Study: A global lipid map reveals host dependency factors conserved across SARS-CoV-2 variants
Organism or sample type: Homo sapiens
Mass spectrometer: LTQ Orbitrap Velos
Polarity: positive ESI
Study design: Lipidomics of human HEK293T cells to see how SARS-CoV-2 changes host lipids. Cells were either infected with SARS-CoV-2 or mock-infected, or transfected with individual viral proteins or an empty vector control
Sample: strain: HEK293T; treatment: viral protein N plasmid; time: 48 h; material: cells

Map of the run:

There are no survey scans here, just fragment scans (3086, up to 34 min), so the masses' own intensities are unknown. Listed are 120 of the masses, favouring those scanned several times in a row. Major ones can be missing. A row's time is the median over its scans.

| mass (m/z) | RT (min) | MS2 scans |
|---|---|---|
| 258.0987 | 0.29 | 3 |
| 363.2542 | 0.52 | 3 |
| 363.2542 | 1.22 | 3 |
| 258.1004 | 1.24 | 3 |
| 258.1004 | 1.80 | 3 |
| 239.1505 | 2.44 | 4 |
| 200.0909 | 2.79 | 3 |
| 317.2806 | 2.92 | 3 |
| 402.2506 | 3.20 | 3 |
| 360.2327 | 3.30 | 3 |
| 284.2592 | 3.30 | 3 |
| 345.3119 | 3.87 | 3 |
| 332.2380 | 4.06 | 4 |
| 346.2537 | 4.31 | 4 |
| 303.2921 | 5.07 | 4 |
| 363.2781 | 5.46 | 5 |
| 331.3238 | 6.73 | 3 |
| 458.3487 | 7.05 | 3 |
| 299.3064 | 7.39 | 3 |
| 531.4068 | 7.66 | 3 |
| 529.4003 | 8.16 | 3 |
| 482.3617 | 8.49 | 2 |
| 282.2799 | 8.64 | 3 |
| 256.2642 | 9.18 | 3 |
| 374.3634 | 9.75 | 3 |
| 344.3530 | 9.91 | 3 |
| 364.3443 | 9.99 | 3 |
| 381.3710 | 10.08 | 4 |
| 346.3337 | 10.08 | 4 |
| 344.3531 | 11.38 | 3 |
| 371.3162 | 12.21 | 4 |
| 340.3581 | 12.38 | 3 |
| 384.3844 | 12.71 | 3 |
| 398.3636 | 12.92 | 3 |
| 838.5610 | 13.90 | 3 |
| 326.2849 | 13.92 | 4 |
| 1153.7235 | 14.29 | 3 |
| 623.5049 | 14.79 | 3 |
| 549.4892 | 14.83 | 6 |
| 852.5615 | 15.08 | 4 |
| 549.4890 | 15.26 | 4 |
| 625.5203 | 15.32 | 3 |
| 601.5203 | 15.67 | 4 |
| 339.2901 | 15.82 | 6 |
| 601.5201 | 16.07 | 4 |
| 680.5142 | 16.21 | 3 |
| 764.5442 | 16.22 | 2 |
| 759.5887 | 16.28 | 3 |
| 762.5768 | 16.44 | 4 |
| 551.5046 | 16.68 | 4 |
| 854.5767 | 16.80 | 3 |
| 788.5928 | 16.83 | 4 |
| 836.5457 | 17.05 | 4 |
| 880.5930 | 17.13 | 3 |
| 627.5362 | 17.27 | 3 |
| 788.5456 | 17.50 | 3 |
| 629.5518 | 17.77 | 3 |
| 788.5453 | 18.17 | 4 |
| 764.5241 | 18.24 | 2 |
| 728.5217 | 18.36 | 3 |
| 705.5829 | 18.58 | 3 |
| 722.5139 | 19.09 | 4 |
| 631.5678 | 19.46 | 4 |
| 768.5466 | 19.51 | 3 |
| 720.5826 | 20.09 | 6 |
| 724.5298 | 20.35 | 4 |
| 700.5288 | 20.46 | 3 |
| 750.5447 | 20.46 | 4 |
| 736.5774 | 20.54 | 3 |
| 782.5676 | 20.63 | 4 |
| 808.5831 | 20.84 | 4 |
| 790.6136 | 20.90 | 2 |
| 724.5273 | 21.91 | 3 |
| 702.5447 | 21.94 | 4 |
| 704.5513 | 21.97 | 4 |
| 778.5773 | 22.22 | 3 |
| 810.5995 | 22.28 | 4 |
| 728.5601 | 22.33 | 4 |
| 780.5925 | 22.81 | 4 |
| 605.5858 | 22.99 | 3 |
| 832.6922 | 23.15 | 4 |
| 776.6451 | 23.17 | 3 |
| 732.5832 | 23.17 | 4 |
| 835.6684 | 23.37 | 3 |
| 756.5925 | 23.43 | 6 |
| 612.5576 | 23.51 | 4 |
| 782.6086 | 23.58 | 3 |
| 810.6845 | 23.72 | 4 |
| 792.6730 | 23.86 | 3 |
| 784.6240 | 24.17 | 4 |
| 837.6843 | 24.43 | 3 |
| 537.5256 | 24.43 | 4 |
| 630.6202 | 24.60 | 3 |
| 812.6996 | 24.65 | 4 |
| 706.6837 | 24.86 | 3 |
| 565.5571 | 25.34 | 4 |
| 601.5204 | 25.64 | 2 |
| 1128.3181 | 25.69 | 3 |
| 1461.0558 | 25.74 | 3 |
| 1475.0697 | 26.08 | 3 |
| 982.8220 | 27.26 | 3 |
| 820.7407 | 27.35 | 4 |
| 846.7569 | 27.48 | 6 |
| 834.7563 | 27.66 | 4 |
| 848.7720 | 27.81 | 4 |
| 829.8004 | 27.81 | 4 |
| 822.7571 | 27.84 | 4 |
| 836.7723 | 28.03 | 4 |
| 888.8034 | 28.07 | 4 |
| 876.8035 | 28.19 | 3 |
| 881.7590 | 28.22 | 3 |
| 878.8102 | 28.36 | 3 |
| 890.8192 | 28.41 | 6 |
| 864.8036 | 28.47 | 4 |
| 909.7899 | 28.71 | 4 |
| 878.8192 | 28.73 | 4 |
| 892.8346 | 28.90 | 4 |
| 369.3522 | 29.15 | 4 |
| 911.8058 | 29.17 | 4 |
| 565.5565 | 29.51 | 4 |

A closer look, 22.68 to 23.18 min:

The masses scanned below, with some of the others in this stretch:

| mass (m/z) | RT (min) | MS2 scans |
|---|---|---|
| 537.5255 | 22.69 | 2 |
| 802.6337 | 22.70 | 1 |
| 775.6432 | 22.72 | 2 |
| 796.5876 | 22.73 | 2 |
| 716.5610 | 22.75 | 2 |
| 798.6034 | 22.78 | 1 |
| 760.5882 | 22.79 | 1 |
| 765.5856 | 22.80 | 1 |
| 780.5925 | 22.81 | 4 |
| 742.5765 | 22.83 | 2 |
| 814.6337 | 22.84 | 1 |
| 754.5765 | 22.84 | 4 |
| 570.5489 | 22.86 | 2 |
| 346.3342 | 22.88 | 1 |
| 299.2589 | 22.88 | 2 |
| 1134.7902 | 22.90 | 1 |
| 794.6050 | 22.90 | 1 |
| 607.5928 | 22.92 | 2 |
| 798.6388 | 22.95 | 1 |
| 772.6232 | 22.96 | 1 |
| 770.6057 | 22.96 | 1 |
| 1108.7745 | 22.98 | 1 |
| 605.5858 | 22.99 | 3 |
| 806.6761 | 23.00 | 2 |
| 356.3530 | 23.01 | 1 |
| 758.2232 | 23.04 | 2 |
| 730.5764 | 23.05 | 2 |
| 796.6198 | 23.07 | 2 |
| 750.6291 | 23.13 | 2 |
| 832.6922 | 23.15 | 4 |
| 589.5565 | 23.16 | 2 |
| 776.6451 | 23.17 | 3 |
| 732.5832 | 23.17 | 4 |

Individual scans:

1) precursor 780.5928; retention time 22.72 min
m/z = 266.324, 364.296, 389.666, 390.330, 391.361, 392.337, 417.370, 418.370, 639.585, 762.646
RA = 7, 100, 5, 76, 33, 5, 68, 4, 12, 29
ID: Ion formula probably C45H83NO7P+. This scan alone may not settle the call.

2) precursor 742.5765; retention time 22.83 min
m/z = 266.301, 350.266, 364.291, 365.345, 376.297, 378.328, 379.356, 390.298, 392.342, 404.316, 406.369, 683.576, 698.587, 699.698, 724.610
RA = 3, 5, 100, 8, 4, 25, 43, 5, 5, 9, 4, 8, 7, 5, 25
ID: A weak lead: PE 37:1, C42H82NO8P, [M+H-H2O]+. This scan alone may not settle the call. Estimated probability 0.66.
Peak assignments:
- 404.316 = C25H42NO3+
- 683.576 = C41H80O5P+ (CHNO2 lost)
- 698.587 = C41H81NO5P+ (CO2 lost)

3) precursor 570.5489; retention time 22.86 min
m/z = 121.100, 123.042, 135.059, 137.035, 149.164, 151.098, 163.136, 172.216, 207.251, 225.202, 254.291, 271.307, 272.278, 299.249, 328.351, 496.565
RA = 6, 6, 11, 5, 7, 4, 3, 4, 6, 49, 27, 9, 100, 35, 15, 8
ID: Ion formula probably C35H72NO4+. This scan alone may not settle the call. Some main peaks are unassigned, so the spectrum may be mixed.

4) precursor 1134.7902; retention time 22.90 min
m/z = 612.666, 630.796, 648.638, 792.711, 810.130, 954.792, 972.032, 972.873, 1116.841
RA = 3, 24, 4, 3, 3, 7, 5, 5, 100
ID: Ion formula probably C60H112NO18+. This scan alone may not settle the call. Some main peaks are unassigned, so the spectrum may be mixed.

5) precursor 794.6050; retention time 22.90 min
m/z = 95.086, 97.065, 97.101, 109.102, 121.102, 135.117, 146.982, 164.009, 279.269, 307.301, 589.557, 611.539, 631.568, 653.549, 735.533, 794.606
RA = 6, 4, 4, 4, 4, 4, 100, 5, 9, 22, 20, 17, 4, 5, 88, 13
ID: A weak lead: PC O-36:2, C44H86NO7P, [M+Na]+. Estimated probability 0.65.
Peak assignments:
- 95.086 = C7H11+
- 97.065 = C6H9O+
- 109.102 = C8H13+
- 121.102 = C9H13+
- 135.117 = C10H15+
- 146.982 = C2H5NaO4P+
- 164.009 = C2H8NNaO4P+
- 279.269 = C19H35O+
- 307.301 = C21H39O+
- 589.557 = C39H73O3+
- 735.533 = C41H77NaO7P+ (C3H9N lost)
- 794.606 = C44H86NNaO7P+ precursor

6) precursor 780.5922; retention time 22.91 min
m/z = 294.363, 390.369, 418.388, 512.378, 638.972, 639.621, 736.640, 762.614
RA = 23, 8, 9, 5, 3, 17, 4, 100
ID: Ion formula probably C45H83NO7P+. Some main peaks are unassigned, so the spectrum may be mixed.

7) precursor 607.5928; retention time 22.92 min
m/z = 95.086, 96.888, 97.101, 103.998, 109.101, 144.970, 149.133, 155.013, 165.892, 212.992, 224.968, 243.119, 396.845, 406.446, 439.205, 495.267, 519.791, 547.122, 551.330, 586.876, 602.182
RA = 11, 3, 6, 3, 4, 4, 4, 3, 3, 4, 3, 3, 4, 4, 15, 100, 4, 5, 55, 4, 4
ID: Small ions: 97.101 C7H13+, 95.086 C7H11+. No confident formula. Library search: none.

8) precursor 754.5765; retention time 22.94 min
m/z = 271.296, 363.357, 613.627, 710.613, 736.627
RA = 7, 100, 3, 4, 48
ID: Ion formula C43H81NO7P+; adduct and structure open. This scan alone may not settle the call. Some main peaks are unassigned, so the spectrum may be mixed.

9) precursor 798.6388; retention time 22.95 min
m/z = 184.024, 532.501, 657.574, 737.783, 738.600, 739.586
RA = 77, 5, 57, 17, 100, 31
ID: Ion formula probably C46H89NO7P+. This scan alone may not settle the call.

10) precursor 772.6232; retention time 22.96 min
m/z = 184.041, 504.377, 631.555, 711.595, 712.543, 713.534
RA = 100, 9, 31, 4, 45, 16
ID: Comes out with scan 5, and the two masses fit one molecule, C44H86NO7P, as [M+Na]+ there and [M+H]+ here. A weak lead: PC O-36:2, C44H86NO7P, [M+H]+. Estimated probability 0.51.
Peak assignments:
- 184.041 = C11H6NO2+
- 631.555 = C40H73NO4+•
- 712.543 = C41H77O7P+•

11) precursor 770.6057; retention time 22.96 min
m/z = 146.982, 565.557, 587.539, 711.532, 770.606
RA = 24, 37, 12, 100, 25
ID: C42H86NNaO7P+; most likely C42H86NO7P as [M+Na]+. No structure assigned. Estimated probability 0.87. Class: Glycerophospholipids.
Peak assignments:
- 146.982 = C2H5NaO4P+
- 565.557 = C37H73O3+
- 587.539 = C37H72NaO3+ (C5H14NO4P lost)
- 711.532 = C39H77NaO7P+ (C3H9N lost)
- 770.606 = C42H86NNaO7P+ precursor

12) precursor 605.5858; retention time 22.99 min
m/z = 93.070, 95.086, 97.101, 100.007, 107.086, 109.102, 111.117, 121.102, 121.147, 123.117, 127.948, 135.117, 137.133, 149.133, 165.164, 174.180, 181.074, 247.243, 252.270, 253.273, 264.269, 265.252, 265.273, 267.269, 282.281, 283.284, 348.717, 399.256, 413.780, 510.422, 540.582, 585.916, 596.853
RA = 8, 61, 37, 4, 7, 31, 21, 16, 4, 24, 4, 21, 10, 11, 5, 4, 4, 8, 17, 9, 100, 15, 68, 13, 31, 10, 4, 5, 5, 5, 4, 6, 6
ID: Small ions: 149.133 C11H17+, 137.133 C10H17+, 135.117 C10H15+, 123.117 C9H15+, 121.102 C9H13+, 111.117 C8H15+, 109.102 C8H13+, 107.086 C8H11+, 97.101 C7H13+, 95.086 C7H11+, 93.070 C7H9+. No confident formula. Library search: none.

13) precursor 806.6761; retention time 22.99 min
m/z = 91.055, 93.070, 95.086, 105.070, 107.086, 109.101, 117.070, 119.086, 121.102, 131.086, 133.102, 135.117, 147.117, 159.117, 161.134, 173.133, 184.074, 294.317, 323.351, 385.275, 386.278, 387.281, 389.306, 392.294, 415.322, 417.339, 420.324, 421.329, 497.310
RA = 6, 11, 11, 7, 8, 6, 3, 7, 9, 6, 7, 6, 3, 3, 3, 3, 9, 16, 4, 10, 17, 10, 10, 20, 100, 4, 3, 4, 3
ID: Small ions: 135.117 C10H15+, 133.102 C10H13+, 131.086 C10H11+, 121.102 C9H13+, 119.086 C9H11+, 109.101 C8H13+, 107.086 C8H11+, 105.070 C8H9+, 95.086 C7H11+, 93.070 C7H9+, 91.055 C7H7+. No confident formula. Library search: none.

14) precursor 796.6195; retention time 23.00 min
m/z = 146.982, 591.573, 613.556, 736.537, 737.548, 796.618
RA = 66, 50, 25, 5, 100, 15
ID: Ion formula probably C44H88NNaO7P+. Estimated probability 0.80. Class: Glycerophospholipids.
Peak assignments:
- 146.982 = C2H5NaO4P+
- 591.573 = C39H75O3+
- 737.548 = C41H79NaO7P+ (C3H9N lost)
- 796.618 = C44H88NNaO7P+ precursor

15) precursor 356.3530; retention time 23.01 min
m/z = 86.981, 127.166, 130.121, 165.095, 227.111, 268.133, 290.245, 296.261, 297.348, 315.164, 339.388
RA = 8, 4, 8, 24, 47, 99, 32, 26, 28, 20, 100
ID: Ion formula probably C22H46NO2+. Some main peaks are unassigned, so the spectrum may be mixed.

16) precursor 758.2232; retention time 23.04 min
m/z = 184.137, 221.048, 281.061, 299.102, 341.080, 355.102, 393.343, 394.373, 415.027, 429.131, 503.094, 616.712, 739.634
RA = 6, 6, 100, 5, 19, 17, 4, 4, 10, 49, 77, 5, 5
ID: Likely siloxane background ion. This scan alone may not settle the call. Estimated probability 0.93.

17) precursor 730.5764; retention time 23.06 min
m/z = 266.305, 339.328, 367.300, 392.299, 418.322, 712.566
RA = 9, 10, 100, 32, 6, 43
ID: Ion formula probably C41H81NO7P+. Estimated probability 0.78. Class: Glycerophospholipids.
Peak assignments:
- 339.328 = C22H43O2+
- 367.300 = C26H39O+
- 712.566 = C41H79NO6P+ (H2O lost)

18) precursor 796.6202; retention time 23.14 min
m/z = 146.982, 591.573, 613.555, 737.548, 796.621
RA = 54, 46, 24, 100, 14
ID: Ion formula probably C44H88NNaO7P+. Estimated probability 0.80. Class: Glycerophospholipids.
Peak assignments:
- 146.982 = C2H5NaO4P+
- 591.573 = C39H75O3+
- 737.548 = C41H79NaO7P+ (C3H9N lost)
- 796.621 = C44H88NNaO7P+ precursor

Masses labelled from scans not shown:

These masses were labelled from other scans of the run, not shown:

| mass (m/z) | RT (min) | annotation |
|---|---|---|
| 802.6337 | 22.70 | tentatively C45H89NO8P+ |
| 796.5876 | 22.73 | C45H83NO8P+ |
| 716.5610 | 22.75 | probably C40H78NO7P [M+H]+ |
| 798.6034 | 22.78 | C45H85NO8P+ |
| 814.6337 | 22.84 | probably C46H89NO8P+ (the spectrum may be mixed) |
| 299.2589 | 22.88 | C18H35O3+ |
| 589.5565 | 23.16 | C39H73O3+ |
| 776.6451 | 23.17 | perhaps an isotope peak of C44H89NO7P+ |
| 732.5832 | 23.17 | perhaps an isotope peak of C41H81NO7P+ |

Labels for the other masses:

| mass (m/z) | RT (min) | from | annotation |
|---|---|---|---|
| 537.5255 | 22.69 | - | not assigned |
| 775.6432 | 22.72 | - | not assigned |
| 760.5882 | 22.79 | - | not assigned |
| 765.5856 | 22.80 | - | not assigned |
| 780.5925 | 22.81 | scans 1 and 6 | tentatively C45H83NO7P+ |
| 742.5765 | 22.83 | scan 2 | tentatively PE 37:1, C42H82NO8P [M+H-H2O]+ |
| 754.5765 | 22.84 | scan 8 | probably C43H81NO7P+ (the spectrum may be mixed) |
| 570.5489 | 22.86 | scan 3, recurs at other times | tentatively C35H72NO4+ (the spectrum may be mixed) (perhaps background, or a peak's tail) |
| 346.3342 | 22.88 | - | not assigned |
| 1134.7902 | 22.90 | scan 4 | tentatively C60H112NO18+ (the spectrum may be mixed) |
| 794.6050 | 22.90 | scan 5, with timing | probably [M+Na]+ of the molecule that gives 772.6232 (tentatively PC O-36:2) |
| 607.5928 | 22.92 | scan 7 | not assigned |
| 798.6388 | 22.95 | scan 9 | tentatively C46H89NO7P+ |
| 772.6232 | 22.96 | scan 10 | tentatively PC O-36:2, C44H86NO7P [M+H]+ |
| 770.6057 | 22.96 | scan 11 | probably C42H86NO7P [M+Na]+ |
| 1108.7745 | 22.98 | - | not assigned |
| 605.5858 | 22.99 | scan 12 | not assigned |
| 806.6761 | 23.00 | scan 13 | not assigned |
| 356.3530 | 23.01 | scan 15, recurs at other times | tentatively C22H46NO2+ (the spectrum may be mixed) (perhaps background, or a peak's tail) |
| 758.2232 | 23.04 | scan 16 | probably a siloxane background ion |
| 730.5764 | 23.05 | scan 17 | tentatively C41H81NO7P+ |
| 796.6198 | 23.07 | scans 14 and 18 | tentatively C44H88NNaO7P+ |
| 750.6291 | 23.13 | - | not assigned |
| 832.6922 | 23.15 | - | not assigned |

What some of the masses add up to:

- At 22.96 min, 2 masses probably come from one molecule, tentatively PC O-36:2 (C44H86NO7P): 772.6232 [M+H]+ and 794.6050 [M+Na]+.